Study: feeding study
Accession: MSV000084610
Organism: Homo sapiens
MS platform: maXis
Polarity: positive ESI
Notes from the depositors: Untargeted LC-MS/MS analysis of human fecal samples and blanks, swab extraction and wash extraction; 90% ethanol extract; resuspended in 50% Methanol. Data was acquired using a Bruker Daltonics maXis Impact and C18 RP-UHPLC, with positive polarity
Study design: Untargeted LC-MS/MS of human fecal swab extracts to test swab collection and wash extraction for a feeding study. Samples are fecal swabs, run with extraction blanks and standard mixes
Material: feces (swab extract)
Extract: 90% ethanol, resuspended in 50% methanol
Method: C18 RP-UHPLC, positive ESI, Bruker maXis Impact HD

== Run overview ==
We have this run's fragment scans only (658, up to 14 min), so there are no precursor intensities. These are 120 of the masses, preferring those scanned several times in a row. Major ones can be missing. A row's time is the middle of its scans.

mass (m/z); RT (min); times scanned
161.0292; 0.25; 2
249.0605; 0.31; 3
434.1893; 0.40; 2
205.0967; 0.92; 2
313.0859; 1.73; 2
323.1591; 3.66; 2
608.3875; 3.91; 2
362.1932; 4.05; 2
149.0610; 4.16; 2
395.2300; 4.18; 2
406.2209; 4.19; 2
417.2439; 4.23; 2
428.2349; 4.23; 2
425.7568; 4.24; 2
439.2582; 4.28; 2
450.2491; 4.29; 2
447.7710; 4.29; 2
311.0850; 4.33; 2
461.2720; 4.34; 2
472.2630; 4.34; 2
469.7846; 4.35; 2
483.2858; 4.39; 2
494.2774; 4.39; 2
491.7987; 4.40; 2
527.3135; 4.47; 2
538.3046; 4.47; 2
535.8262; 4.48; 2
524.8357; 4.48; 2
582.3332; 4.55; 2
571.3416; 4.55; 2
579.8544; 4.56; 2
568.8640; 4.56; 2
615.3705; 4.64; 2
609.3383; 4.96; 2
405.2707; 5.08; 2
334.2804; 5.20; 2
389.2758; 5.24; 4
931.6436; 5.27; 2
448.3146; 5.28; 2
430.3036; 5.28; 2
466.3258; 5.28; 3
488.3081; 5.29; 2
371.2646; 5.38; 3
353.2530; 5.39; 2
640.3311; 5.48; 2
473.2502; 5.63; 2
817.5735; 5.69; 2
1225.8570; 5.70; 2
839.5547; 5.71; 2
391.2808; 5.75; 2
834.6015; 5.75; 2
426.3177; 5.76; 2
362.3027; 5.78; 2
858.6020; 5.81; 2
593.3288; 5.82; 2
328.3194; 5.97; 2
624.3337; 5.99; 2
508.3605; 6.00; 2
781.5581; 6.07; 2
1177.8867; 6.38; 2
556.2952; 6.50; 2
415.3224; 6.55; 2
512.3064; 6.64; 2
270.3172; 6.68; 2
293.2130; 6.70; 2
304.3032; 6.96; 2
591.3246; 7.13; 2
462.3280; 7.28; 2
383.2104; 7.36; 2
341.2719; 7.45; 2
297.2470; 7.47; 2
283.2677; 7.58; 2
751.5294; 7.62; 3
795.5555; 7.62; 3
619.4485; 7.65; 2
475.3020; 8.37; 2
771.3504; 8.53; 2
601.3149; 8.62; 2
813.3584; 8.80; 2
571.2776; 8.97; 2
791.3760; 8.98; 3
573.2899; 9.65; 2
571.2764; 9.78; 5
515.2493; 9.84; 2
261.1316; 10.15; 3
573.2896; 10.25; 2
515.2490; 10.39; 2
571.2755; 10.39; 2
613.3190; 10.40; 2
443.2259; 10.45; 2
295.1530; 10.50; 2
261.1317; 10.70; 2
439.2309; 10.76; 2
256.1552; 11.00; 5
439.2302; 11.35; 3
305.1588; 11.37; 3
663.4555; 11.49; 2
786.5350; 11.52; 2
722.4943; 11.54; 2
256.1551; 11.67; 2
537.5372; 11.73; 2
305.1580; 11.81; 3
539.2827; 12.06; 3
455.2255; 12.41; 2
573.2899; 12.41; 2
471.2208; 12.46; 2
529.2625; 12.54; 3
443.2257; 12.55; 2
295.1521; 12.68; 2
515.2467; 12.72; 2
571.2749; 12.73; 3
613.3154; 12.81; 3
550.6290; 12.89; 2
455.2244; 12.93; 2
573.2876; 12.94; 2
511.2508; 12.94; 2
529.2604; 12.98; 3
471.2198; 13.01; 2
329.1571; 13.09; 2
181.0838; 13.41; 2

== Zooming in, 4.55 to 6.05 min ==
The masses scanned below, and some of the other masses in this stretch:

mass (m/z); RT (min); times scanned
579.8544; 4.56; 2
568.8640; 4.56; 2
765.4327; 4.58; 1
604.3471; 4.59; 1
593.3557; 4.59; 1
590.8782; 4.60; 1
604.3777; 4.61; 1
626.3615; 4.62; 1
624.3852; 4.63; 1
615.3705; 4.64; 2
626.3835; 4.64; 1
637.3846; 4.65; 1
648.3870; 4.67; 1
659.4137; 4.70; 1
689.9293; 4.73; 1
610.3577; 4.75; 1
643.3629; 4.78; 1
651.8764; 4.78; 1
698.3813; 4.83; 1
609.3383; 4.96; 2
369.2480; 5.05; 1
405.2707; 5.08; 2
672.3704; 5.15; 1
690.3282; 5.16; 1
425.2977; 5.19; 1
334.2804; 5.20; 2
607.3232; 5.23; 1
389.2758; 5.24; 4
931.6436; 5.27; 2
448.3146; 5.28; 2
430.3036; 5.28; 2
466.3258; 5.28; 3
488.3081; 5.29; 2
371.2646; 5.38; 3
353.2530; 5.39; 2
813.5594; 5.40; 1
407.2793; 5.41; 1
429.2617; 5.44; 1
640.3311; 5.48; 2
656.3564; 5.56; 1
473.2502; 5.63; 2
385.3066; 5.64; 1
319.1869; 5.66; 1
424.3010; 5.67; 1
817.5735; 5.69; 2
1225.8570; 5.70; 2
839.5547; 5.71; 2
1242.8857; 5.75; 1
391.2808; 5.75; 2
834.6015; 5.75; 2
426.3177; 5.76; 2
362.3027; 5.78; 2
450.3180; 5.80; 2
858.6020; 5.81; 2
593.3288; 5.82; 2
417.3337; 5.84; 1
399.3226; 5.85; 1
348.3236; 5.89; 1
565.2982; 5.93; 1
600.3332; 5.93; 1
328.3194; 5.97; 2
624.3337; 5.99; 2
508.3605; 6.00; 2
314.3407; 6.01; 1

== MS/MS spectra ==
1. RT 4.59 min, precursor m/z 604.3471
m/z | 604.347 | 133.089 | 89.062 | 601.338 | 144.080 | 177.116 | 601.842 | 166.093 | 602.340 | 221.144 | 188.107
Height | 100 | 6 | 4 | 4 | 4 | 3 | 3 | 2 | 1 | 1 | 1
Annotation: Tentative composition C31H51NNaO9+. Another ion of the same compound would help confirm this.

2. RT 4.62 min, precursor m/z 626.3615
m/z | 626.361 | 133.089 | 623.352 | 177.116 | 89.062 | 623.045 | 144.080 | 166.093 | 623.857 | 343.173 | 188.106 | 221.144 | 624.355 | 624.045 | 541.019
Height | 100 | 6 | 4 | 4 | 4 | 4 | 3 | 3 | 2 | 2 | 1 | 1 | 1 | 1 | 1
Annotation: Tentative composition C34H49N4O7+. What was isolated is the M+1 isotope of that ion.

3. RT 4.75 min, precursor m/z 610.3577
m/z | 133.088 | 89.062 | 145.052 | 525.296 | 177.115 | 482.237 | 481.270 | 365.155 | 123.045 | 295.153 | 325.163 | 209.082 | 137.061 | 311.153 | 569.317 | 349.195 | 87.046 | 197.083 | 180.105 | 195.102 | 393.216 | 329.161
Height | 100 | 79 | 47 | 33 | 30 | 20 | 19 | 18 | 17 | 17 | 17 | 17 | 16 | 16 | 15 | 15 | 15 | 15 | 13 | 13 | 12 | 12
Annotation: C33H48N5O6+; most likely C33H44N4O6 as [M+NH4]+. No structure assigned. This scan alone may not settle the call.
Fragment ions: m/z 525.296 C30H41N2O6+ | m/z 481.270 C28H37N2O5+ | m/z 195.102 C11H15O3+
Candidates for C33H44N4O6 [M+NH4]+, with the chance of each: Urobilinogen, CCC1=C(C)C(Cc2[nH]c(Cc3[nH]c(CC4NC(=O)C(C)=C4CC)c(C)c3CCC(=O)O)c(CCC(=O)O)c2C)NC1=O, p=0.33 | CCC1=C(C)C(Cc2[nH]c(Cc3[nH]c(CC4NC(=O)C(CC)=C4C)c(C)c3CCC(=O)O)c(CCC(=O)O)c2C)NC1=O, p=0.03 | not listed, p=0.64

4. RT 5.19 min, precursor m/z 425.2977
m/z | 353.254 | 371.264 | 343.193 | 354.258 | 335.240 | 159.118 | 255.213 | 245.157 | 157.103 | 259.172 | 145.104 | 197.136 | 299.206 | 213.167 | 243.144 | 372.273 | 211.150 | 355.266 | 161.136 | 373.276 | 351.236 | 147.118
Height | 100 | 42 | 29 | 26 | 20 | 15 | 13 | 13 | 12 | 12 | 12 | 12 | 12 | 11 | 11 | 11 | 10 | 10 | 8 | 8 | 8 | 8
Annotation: Tentative composition C26H42NaO3+. Another ion of the same compound would help confirm this. Some main peaks are unassigned, so the spectrum may be mixed.

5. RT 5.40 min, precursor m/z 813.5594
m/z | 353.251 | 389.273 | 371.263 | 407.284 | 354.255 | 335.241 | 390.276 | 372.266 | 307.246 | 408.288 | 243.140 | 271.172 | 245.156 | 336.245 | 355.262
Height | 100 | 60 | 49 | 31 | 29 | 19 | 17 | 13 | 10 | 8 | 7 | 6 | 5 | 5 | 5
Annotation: Ion formula C48H77O10+; adduct and structure open.

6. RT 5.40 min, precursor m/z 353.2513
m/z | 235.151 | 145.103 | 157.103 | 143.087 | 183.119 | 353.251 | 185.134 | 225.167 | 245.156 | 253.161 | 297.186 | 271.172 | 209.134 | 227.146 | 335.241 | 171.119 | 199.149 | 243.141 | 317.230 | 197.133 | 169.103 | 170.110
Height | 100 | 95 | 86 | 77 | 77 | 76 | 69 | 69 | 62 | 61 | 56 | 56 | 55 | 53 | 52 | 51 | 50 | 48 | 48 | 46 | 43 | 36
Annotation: Ion formula C24H33O2+; adduct and structure open.

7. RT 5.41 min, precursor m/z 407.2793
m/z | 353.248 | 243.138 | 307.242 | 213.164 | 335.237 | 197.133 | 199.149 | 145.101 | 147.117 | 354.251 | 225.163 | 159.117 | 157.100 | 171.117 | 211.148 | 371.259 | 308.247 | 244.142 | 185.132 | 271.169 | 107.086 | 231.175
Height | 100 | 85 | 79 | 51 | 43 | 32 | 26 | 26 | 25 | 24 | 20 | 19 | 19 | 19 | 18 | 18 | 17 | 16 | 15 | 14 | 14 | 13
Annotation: Tentatively 3-alpha-7-beta-12-keto, CC(CCC(=O)O)C1CCC2C3C(O)CC4CC(O)CCC4(C)C3CC(=O)C12C (C24H38O5, [M+H]+).
Fragment ions: m/z 371.259 C24H35O3+ | m/z 353.248 C24H33O2+ | m/z 335.237 C24H31O+ | m/z 307.242 C23H31+ | m/z 231.175 C16H23O+ | m/z 213.164 C16H21+ | m/z 211.148 C16H19+ | m/z 199.149 C15H19+ | m/z 197.133 C15H17+ | m/z 185.132 C14H17+ | m/z 171.117 C13H15+ | m/z 159.117 C12H15+ | m/z 157.100 C12H13+ | m/z 147.117 C11H15+ | m/z 145.101 C11H13+ | m/z 107.086 C8H11+
Candidates for C24H38O5 [M+H]+, with the chance of each: 3-alpha-7-beta-12-keto, CC(CCC(=O)O)C1CCC2C3C(O)CC4CC(O)CCC4(C)C3CC(=O)C12C, p=0.67 | CC(CCC(=O)O)C1CC(=O)C2C3CCC4CC(O)CCC4(C)C3CC(O)C12C, p=0.05 | not listed, p=0.28

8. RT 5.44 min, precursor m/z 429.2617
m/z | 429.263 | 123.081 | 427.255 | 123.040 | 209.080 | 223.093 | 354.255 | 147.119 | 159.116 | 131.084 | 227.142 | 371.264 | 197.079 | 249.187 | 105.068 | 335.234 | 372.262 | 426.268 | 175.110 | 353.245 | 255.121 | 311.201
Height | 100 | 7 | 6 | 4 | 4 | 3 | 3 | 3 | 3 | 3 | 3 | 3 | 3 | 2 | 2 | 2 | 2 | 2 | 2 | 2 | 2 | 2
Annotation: Comes out with scan 7, and together they fit one molecule, C24H38O5, as [M+H]+ there and [M+Na]+ here. The ion is then C24H38NaO5+.
Fragment ions: m/z 429.263 C24H38NaO5+ precursor | m/z 311.201 C21H27O2+ | m/z 249.187 C16H25O2+ | m/z 223.093 C10H16NaO4+

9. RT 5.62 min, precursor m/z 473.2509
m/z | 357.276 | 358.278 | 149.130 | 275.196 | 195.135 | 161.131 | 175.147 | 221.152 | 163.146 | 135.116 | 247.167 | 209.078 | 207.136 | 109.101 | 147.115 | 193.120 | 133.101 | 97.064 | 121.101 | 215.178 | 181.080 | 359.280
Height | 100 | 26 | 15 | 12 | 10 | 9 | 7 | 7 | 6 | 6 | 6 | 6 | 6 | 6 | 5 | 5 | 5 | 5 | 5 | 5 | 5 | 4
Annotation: Tentative composition C24H41O7S+. This scan alone may not settle the call. Some main peaks are unassigned, so the spectrum may be mixed.

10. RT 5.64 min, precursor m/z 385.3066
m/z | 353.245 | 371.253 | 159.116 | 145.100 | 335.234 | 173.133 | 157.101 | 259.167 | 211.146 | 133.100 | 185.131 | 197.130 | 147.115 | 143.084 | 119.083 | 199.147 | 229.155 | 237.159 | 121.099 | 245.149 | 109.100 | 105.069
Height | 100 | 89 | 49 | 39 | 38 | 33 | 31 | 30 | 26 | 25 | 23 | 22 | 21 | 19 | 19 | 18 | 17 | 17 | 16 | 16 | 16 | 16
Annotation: Tentative composition C26H41O2+. Another ion of the same compound would help confirm this.
Fragment ions: m/z 259.167 C17H23O2+ | m/z 211.146 C16H19+ | m/z 199.147 C15H19+ | m/z 197.130 C15H17+ | m/z 185.131 C14H17+ | m/z 173.133 C13H17+ | m/z 159.116 C12H15+ | m/z 157.101 C12H13+ | m/z 147.115 C11H15+ | m/z 145.100 C11H13+ | m/z 143.084 C11H11+ | m/z 133.100 C10H13+ | m/z 121.099 C9H13+ | m/z 109.100 C8H13+ | m/z 105.069 C8H9+

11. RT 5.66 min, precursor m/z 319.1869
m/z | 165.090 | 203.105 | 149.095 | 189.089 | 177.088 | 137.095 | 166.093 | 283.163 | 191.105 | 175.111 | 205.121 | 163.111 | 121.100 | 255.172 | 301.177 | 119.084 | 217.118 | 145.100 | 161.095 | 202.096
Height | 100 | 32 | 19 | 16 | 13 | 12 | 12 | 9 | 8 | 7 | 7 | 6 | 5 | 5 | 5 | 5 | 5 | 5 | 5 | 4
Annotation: Tentative composition C19H27O4+. This scan alone may not settle the call.
Fragment ions: m/z 301.177 C19H25O3+ | m/z 255.172 C18H23O+ | m/z 205.121 C13H17O2+ | m/z 203.105 C13H15O2+ | m/z 191.105 C12H15O2+ | m/z 189.089 C12H13O2+ | m/z 175.111 C12H15O+ | m/z 165.090 C10H13O2+ | m/z 163.111 C11H15O+ | m/z 161.095 C11H13O+ | m/z 149.095 C10H13O+ | m/z 145.100 C11H13+ | m/z 137.095 C9H13O+ | m/z 121.100 C9H13+ | m/z 119.084 C9H11+

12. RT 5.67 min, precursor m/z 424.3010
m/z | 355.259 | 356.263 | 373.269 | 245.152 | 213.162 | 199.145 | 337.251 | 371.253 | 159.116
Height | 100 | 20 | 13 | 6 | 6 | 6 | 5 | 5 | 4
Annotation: Tentative composition C24H42NO5+. Some main peaks are unassigned, so the spectrum may be mixed.

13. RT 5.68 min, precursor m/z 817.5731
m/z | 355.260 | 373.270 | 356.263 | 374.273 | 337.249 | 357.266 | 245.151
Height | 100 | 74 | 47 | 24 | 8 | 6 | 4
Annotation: Tentative composition C48H81O10+. This scan alone may not settle the call.
Fragment ions: m/z 373.270 C24H37O3+ | m/z 355.260 C24H35O2+ | m/z 337.249 C24H33O+ | m/z 245.151 C16H21O2+
Candidates for C24H40O5 [2M+H]+, with the chance of each: Muricholic acid, CC(CCC(=O)O)C1CCC2C3C(O)C(O)C4CC(O)CCC4(C)C3CCC12C, p=0.26 | 3beta,5alpha,6beta-Trihydroxycholan-24-oic Acid, CC(CCC(=O)O)C1CCC2C3CC(O)C4(O)CC(O)CCC4(C)C3CCC12C, p=0.03 | 1beta,3alpha,7alpha-Trihydroxy-5beta-cholan-24-oic Acid, CC(CCC(=O)O)C1CCC2C3C(O)CC4CC(O)CC(O)C4(C)C3CCC12C, p=0.03 | not listed, p=0.68

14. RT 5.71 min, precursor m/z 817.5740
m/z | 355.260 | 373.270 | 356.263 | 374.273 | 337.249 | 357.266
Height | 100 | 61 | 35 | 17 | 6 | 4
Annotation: Tentative composition C48H81O10+. This scan alone may not settle the call.
Fragment ions: m/z 373.270 C24H37O3+ | m/z 355.260 C24H35O2+ | m/z 337.249 C24H33O+

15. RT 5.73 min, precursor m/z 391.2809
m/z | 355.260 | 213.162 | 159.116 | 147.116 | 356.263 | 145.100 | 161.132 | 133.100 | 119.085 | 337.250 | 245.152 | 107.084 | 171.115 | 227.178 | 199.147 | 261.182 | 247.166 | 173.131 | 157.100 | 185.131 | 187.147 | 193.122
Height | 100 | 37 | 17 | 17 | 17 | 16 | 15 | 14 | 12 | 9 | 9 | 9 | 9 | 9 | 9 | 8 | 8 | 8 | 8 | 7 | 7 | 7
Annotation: C24H39O4+; most likely C24H38O4 as [M+H]+. No structure assigned. Class: Steroids and steroid derivatives.
Fragment ions: m/z 355.260 C24H35O2+ | m/z 337.250 C24H33O+ | m/z 261.182 C17H25O2+ | m/z 245.152 C16H21O2+ | m/z 227.178 C17H23+ | m/z 213.162 C16H21+ | m/z 199.147 C15H19+ | m/z 193.122 C12H17O2+ | m/z 187.147 C14H19+ | m/z 185.131 C14H17+ | m/z 173.131 C13H17+ | m/z 171.115 C13H15+ | m/z 161.132 C12H17+ | m/z 159.116 C12H15+ | m/z 157.100 C12H13+ | m/z 147.116 C11H15+ | m/z 145.100 C11H13+ | m/z 133.100 C10H13+ | m/z 119.085 C9H11+ | m/z 107.084 C8H11+
Candidates, with the chance of each: CC(CCC(=O)O)C1CCC2C3CC(=O)C4CC(O)CCC4(C)C3CCC12C as [M+H]+, p=0.16 | 3beta,7beta-Dihydroxychol-5-en-24-oic Acid, CC(CCC(=O)O)C1CCC2C3C(O)C=C4CC(O)CCC4(C)C3CCC12C as [M+H]+, p=0.06 | Muricholic acid, CC(CCC(=O)O)C1CCC2C3C(O)C(O)C4CC(O)CCC4(C)C3CCC12C as [M+H-H2O]+, p=0.04 | 12alpha-hydroxy-3-oxo-5beta-cholan-24-oate, CC(CCC(=O)O)C1CCC2C3CCC4CC(=O)CCC4(C)C3CC(O)C12C as [M+H]+, p=0.04 | not listed, p=0.70

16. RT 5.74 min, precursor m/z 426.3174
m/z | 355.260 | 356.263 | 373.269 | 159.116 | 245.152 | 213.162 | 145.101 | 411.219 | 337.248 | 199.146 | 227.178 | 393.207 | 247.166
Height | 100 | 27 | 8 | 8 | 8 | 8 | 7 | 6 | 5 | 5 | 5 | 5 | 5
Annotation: [M+NH4]+ of C24H40O5: cholic acid, CC(CCC(=O)O)C1CCC2C3C(O)CC4CC(O)CCC4(C)C3CC(O)C12C, or an isomer much like it.
Fragment ions: m/z 373.269 C24H37O3+ | m/z 355.260 C24H35O2+ | m/z 227.178 C17H23+ | m/z 213.162 C16H21+ | m/z 199.146 C15H19+ | m/z 159.116 C12H15+ | m/z 145.101 C11H13+
Candidates for C24H40O5 [M+NH4]+, with the chance of each: cholic acid, CC(CCC(=O)O)C1CCC2C3C(O)CC4CC(O)CCC4(C)C3CC(O)C12C, p=0.34 | Muricholic acid, CC(CCC(=O)O)C1CCC2C3C(O)C(O)C4CC(O)CCC4(C)C3CCC12C, p=0.10 | CC(CCC(=O)O)C1C(O)CC2C3C(O)CC4CCCCC4(C)C3CC(O)C21C, p=0.07 | CC(CCC(=O)O)C1CC(O)C2C3CCC4CC(O)CCC4(C)C3C(O)CC12C, p=0.05 | 1,3,12-Trihydroxycholan-24-oic acid, CC(CCC(=O)O)C1CCC2C3CCC4CC(O)CC(O)C4(C)C3CC(O)C12C, p=0.04 | not listed, p=0.40

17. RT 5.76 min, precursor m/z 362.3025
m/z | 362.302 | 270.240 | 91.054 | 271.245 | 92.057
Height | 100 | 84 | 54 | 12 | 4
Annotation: [M]+ of C23H40NO2; a weak lead is C[N+](C)(CCCCCCCCCCCCCC(=O)O)Cc1ccccc1 or something close to it.
Fragment ions: m/z 362.302 C23H40NO2+ precursor | m/z 270.240 C16H32NO2+ | m/z 91.054 C7H7+

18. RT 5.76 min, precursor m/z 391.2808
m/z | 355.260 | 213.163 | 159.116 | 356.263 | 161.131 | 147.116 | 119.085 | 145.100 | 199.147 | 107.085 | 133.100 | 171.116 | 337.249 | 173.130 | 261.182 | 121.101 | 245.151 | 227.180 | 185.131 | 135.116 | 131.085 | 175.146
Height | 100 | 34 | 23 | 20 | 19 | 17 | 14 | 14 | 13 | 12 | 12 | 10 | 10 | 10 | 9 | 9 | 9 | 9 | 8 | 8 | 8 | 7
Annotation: Elutes with scan 16, and together they fit one molecule, C24H40O5, as [M+NH4]+ there and [M+H-H2O]+ here. From this scan alone: Likely 12-Ketolithocholic acid, CC(CCC(=O)O)C1CCC2C3CCC4CC(O)CCC4(C)C3CC(=O)C12C or a close isomer (C24H38O4, [M+H]+). This scan alone may not settle the call.
Fragment ions: m/z 355.260 C24H35O2+ | m/z 337.249 C24H33O+ | m/z 261.182 C17H25O2+ | m/z 245.151 C16H21O2+ | m/z 227.180 C17H23+ | m/z 213.163 C16H21+ | m/z 199.147 C15H19+ | m/z 185.131 C14H17+ | m/z 173.130 C13H17+ | m/z 171.116 C13H15+ | m/z 161.131 C12H17+ | m/z 159.116 C12H15+ | m/z 147.116 C11H15+ | m/z 145.100 C11H13+ | m/z 135.116 C10H15+ | m/z 133.100 C10H13+ | m/z 131.085 C10H11+ | m/z 121.101 C9H13+ | m/z 119.085 C9H11+ | m/z 107.085 C8H11+
Candidates for C24H38O4 [M+H]+, with the chance of each: 12-Ketolithocholic acid, CC(CCC(=O)O)C1CCC2C3CCC4CC(O)CCC4(C)C3CC(=O)C12C, p=0.46 | 7beta-Hydroxy-12-oxo-5beta-cholan-24-oic Acid, CC(CCC(=O)O)C1CCC2C3C(O)CC4CCCCC4(C)C3CC(=O)C12C, p=0.04 | not listed, p=0.50

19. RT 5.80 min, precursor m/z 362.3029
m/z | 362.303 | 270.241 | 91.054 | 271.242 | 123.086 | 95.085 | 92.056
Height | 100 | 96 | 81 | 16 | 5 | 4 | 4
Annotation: Tentative composition C23H40NO2+. This scan alone may not settle the call.
Fragment ions: m/z 362.303 C23H40NO2+ precursor | m/z 270.241 C16H32NO2+ | m/z 95.085 C7H11+ | m/z 91.054 C7H7+

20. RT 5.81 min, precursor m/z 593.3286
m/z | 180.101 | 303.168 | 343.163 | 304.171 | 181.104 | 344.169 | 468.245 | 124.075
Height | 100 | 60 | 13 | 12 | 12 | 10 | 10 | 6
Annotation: Tentatively Urobilinogen, CCC1=C(C)C(Cc2[nH]c(Cc3[nH]c(CC4NC(=O)C(C)=C4CC)c(C)c3CCC(=O)O)c(CCC(=O)O)c2C)NC1=O (C33H44N4O6, [M+H]+). This scan alone may not settle the call.
Fragment ions: m/z 468.245 C26H34N3O5+ | m/z 180.101 C10H14NO2+ | m/z 124.075 C7H10NO+
Candidates for C33H44N4O6 [M+H]+, with the chance of each: Urobilinogen, CCC1=C(C)C(Cc2[nH]c(Cc3[nH]c(CC4NC(=O)C(C)=C4CC)c(C)c3CCC(=O)O)c(CCC(=O)O)c2C)NC1=O, p=0.61 | CCC1=C(C)C(Cc2[nH]c(Cc3[nH]c(CC4NC(=O)C(CC)=C4C)c(C)c3CCC(=O)O)c(CCC(=O)O)c2C)NC1=O, p=0.05 | not listed, p=0.34

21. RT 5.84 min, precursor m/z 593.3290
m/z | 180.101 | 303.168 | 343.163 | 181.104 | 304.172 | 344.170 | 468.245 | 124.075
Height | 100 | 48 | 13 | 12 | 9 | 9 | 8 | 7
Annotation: Tentatively Urobilinogen, CCC1=C(C)C(Cc2[nH]c(Cc3[nH]c(CC4NC(=O)C(C)=C4CC)c(C)c3CCC(=O)O)c(CCC(=O)O)c2C)NC1=O (C33H44N4O6, [M+H]+). This scan alone may not settle the call.
Fragment ions: m/z 468.245 C26H34N3O5+ | m/z 180.101 C10H14NO2+ | m/z 124.075 C7H10NO+
Candidates for C33H44N4O6 [M+H]+, with the chance of each: Urobilinogen, CCC1=C(C)C(Cc2[nH]c(Cc3[nH]c(CC4NC(=O)C(C)=C4CC)c(C)c3CCC(=O)O)c(CCC(=O)O)c2C)NC1=O, p=0.54 | CCC1=C(C)C(Cc2[nH]c(Cc3[nH]c(CC4NC(=O)C(CC)=C4C)c(C)c3CCC(=O)O)c(CCC(=O)O)c2C)NC1=O, p=0.05 | not listed, p=0.41

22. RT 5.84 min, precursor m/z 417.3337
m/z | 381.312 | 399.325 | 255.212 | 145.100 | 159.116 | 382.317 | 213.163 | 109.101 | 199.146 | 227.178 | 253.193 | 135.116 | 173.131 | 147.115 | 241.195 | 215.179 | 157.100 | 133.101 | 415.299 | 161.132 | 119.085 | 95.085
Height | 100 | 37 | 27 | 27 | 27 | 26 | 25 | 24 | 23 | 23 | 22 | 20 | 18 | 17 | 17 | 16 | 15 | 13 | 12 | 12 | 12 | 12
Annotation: C27H45O3+; most likely C27H48O5 as [M+H-2H2O]+. No structure assigned. Class: Steroids and steroid derivatives.
Fragment ions: m/z 399.325 C27H43O2+ | m/z 381.312 C27H41O+ | m/z 255.212 C19H27+ | m/z 241.195 C18H25+ | m/z 227.178 C17H23+ | m/z 215.179 C16H23+ | m/z 213.163 C16H21+ | m/z 199.146 C15H19+ | m/z 173.131 C13H17+ | m/z 161.132 C12H17+ | m/z 159.116 C12H15+ | m/z 157.100 C12H13+ | m/z 147.115 C11H15+ | m/z 145.100 C11H13+ | m/z 135.116 C10H15+ | m/z 133.101 C10H13+ | m/z 119.085 C9H11+ | m/z 109.101 C8H13+ | m/z 95.085 C7H11+
Candidates for C27H48O5 [M+H-2H2O]+, with the chance of each: CC(CO)CC(O)CC(C)C1CCC2C3C(O)CC4CC(O)CCC4(C)C3CC(O)C12C, p=0.06 | Latimerol, CC(CCCC(CO)CO)C1CCC2C3C(O)CC4CC(O)CCC4(C)C3CC(O)C12C, p=0.05 | 5beta-Bufol, CC(CCCC(C)(O)CO)C1CCC2C3C(O)CC4CC(O)CCC4(C)C3CC(O)C12C, p=0.04 | not listed, p=0.85

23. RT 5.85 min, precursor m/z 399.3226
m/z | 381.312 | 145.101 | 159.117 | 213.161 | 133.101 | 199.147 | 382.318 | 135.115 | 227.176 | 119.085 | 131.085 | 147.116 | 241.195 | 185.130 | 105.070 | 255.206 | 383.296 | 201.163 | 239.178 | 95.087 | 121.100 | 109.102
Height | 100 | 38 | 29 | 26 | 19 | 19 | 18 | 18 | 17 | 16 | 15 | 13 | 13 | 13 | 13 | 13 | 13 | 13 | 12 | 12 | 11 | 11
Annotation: Tentative composition C27H43O2+. Another ion of the same compound would help confirm this.
Fragment ions: m/z 383.296 C26H39O2+ | m/z 381.312 C27H41O+ | m/z 241.195 C18H25+ | m/z 239.178 C18H23+ | m/z 201.163 C15H21+ | m/z 199.147 C15H19+ | m/z 185.130 C14H17+ | m/z 159.117 C12H15+ | m/z 147.116 C11H15+ | m/z 145.101 C11H13+ | m/z 135.115 C10H15+ | m/z 133.101 C10H13+ | m/z 131.085 C10H11+ | m/z 121.100 C9H13+ | m/z 119.085 C9H11+ | m/z 109.102 C8H13+ | m/z 105.070 C8H9+ | m/z 95.087 C7H11+

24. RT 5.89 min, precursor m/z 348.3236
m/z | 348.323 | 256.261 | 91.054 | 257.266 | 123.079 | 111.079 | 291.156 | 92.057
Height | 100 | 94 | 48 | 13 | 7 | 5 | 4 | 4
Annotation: C23H42NO+; most likely C23H42NO as [M]+. No structure assigned.
Fragment ions: m/z 348.323 C23H42NO+ precursor | m/z 256.261 C16H34NO+ | m/z 111.079 C7H11O+ | m/z 91.054 C7H7+
Candidates for C23H42NO [M]+, with the chance of each: CCCCCCCCCCCCC(O)C[N+](C)(C)Cc1ccccc1 (in silico), p=0.16 | not listed, p=0.84

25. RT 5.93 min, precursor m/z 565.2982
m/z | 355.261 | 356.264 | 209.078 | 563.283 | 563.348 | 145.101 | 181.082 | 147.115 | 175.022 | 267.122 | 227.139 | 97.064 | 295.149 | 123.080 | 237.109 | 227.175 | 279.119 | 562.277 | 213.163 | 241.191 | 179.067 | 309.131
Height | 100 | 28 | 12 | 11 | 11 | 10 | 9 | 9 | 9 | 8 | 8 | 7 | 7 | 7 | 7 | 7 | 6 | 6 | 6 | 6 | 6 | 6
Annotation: Tentative composition C30H45O10+. Class: Steroids and steroid derivatives.
Fragment ions: m/z 355.261 C24H35O2+ | m/z 309.131 C16H21O6+ | m/z 295.149 C23H19+ | m/z 267.122 C14H19O5+ | m/z 237.109 C13H17O4+ | m/z 213.163 C16H21+ | m/z 175.022 C6H7O6+ | m/z 147.115 C11H15+ | m/z 145.101 C11H13+ | m/z 97.064 C6H9O+

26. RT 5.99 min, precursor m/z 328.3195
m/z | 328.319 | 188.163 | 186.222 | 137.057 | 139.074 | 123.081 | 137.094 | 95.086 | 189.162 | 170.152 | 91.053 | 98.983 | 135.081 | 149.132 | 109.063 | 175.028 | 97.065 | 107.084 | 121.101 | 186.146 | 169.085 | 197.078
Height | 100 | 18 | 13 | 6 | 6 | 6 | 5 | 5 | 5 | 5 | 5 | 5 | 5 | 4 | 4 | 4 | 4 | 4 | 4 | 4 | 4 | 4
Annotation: Tentative composition C20H42NO2+.
Fragment ions: m/z 328.319 C20H42NO2+ precursor | m/z 188.163 C10H22NO2+ | m/z 186.222 C12H28N+ | m/z 170.152 C10H20NO+ | m/z 149.132 C11H17+ | m/z 121.101 C9H13+ | m/z 109.063 C7H9O+ | m/z 107.084 C8H11+ | m/z 97.065 C6H9O+ | m/z 95.086 C7H11+ | m/z 91.053 C7H7+

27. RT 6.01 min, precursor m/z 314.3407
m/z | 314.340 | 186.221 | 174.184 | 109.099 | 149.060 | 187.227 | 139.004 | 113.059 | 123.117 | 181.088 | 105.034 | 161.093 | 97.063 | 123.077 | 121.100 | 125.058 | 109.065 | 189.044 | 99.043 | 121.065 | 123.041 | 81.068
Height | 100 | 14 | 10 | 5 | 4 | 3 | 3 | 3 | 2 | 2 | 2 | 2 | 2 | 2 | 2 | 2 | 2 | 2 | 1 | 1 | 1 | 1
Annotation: Tentative composition C20H44NO+. This scan alone may not settle the call.

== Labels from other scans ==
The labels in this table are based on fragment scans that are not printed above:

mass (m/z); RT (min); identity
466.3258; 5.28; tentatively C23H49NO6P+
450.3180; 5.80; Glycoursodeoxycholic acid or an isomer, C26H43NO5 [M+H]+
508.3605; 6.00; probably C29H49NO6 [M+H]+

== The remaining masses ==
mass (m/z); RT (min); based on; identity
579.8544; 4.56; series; probably an ethoxylated polymer, in a series 44.026 Da apart in neutral mass
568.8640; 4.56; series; probably an ethoxylated polymer, in a series 44.026 Da apart in neutral mass
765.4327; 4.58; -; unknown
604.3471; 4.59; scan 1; tentatively C31H51NNaO9+, in a PEG-type series, so probably a contaminant
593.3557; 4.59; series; probably an ethoxylated polymer, in a series 44.026 Da apart in neutral mass
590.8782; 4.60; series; probably an ethoxylated polymer, in a series 44.026 Da apart in neutral mass
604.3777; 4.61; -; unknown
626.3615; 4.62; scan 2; perhaps an isotope peak of C34H49N4O7+, in a PEG-type series, so probably a contaminant
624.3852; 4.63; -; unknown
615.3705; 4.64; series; probably an ethoxylated polymer, in a series 44.026 Da apart in neutral mass
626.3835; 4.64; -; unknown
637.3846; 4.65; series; probably an ethoxylated polymer, in a series 44.026 Da apart in neutral mass
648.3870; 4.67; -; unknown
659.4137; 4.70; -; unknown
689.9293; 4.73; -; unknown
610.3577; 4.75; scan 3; probably C33H44N4O6 [M+NH4]+
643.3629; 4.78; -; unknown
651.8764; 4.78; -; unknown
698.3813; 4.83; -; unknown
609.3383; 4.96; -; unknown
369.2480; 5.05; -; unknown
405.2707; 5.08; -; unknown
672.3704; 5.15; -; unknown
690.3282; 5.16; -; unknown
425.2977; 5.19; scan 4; tentatively C26H42NaO3+ (the spectrum may be mixed)
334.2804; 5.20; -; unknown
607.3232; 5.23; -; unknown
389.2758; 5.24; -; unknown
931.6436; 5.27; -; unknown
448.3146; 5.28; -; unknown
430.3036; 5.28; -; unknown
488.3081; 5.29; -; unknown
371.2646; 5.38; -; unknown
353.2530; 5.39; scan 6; probably C24H33O2+
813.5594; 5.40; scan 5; probably C48H77O10+
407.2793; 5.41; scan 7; tentatively 3-alpha-7-beta-12-keto, C24H38O5 [M+H]+
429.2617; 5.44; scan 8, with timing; probably [M+Na]+ of the molecule that gives 407.2793 (tentatively 3-alpha-7-beta-12-keto)
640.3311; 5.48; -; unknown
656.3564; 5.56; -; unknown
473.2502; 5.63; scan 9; tentatively C24H41O7S+ (the spectrum may be mixed)
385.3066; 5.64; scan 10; tentatively C26H41O2+
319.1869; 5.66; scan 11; tentatively C19H27O4+
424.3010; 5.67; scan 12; tentatively C24H42NO5+ (the spectrum may be mixed)
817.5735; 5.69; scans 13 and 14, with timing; probably [2M+H]+ of the molecule that gives 426.3177 (cholic acid or an isomer)
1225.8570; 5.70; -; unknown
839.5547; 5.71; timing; probably [2M+Na]+ of the molecule that gives 426.3177 (cholic acid or an isomer)
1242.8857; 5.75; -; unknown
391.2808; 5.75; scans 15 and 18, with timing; likely 12-Ketolithocholic acid or an isomer, C24H38O4 [M+H]+, though it may just be [M+H-H2O]+ of the molecule that gives 426.3177 (cholic acid or an isomer)
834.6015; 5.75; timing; probably [2M+NH4]+ of the molecule that gives 426.3177 (cholic acid or an isomer)
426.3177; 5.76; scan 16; cholic acid or an isomer, C24H40O5 [M+NH4]+
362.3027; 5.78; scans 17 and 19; tentatively C[N+](C)(CCCCCCCCCCCCCC(=O)O)Cc1ccccc1 or an isomer, C23H40NO2 [M]+
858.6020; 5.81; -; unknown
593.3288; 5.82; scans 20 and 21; tentatively Urobilinogen, C33H44N4O6 [M+H]+
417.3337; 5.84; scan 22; probably C27H48O5 [M+H-2H2O]+
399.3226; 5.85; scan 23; tentatively C27H43O2+
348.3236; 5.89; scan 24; probably C23H42NO [M]+
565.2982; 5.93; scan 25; tentatively C30H45O10+
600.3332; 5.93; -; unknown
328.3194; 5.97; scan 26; tentatively C20H42NO2+
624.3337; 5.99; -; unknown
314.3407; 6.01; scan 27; tentatively C20H44NO+

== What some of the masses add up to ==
- At 5.41 min, 2 masses probably come from one molecule, tentatively 3-alpha-7-beta-12-keto (C24H38O5): 407.2793 [M+H]+ and 429.2617 [M+Na]+.
- At 5.76 min, 4 masses probably come from one molecule, cholic acid or an isomer (C24H40O5): 426.3177 [M+NH4]+, 817.5735 [2M+H]+, 839.5547 [2M+Na]+ and 834.6015 [2M+NH4]+.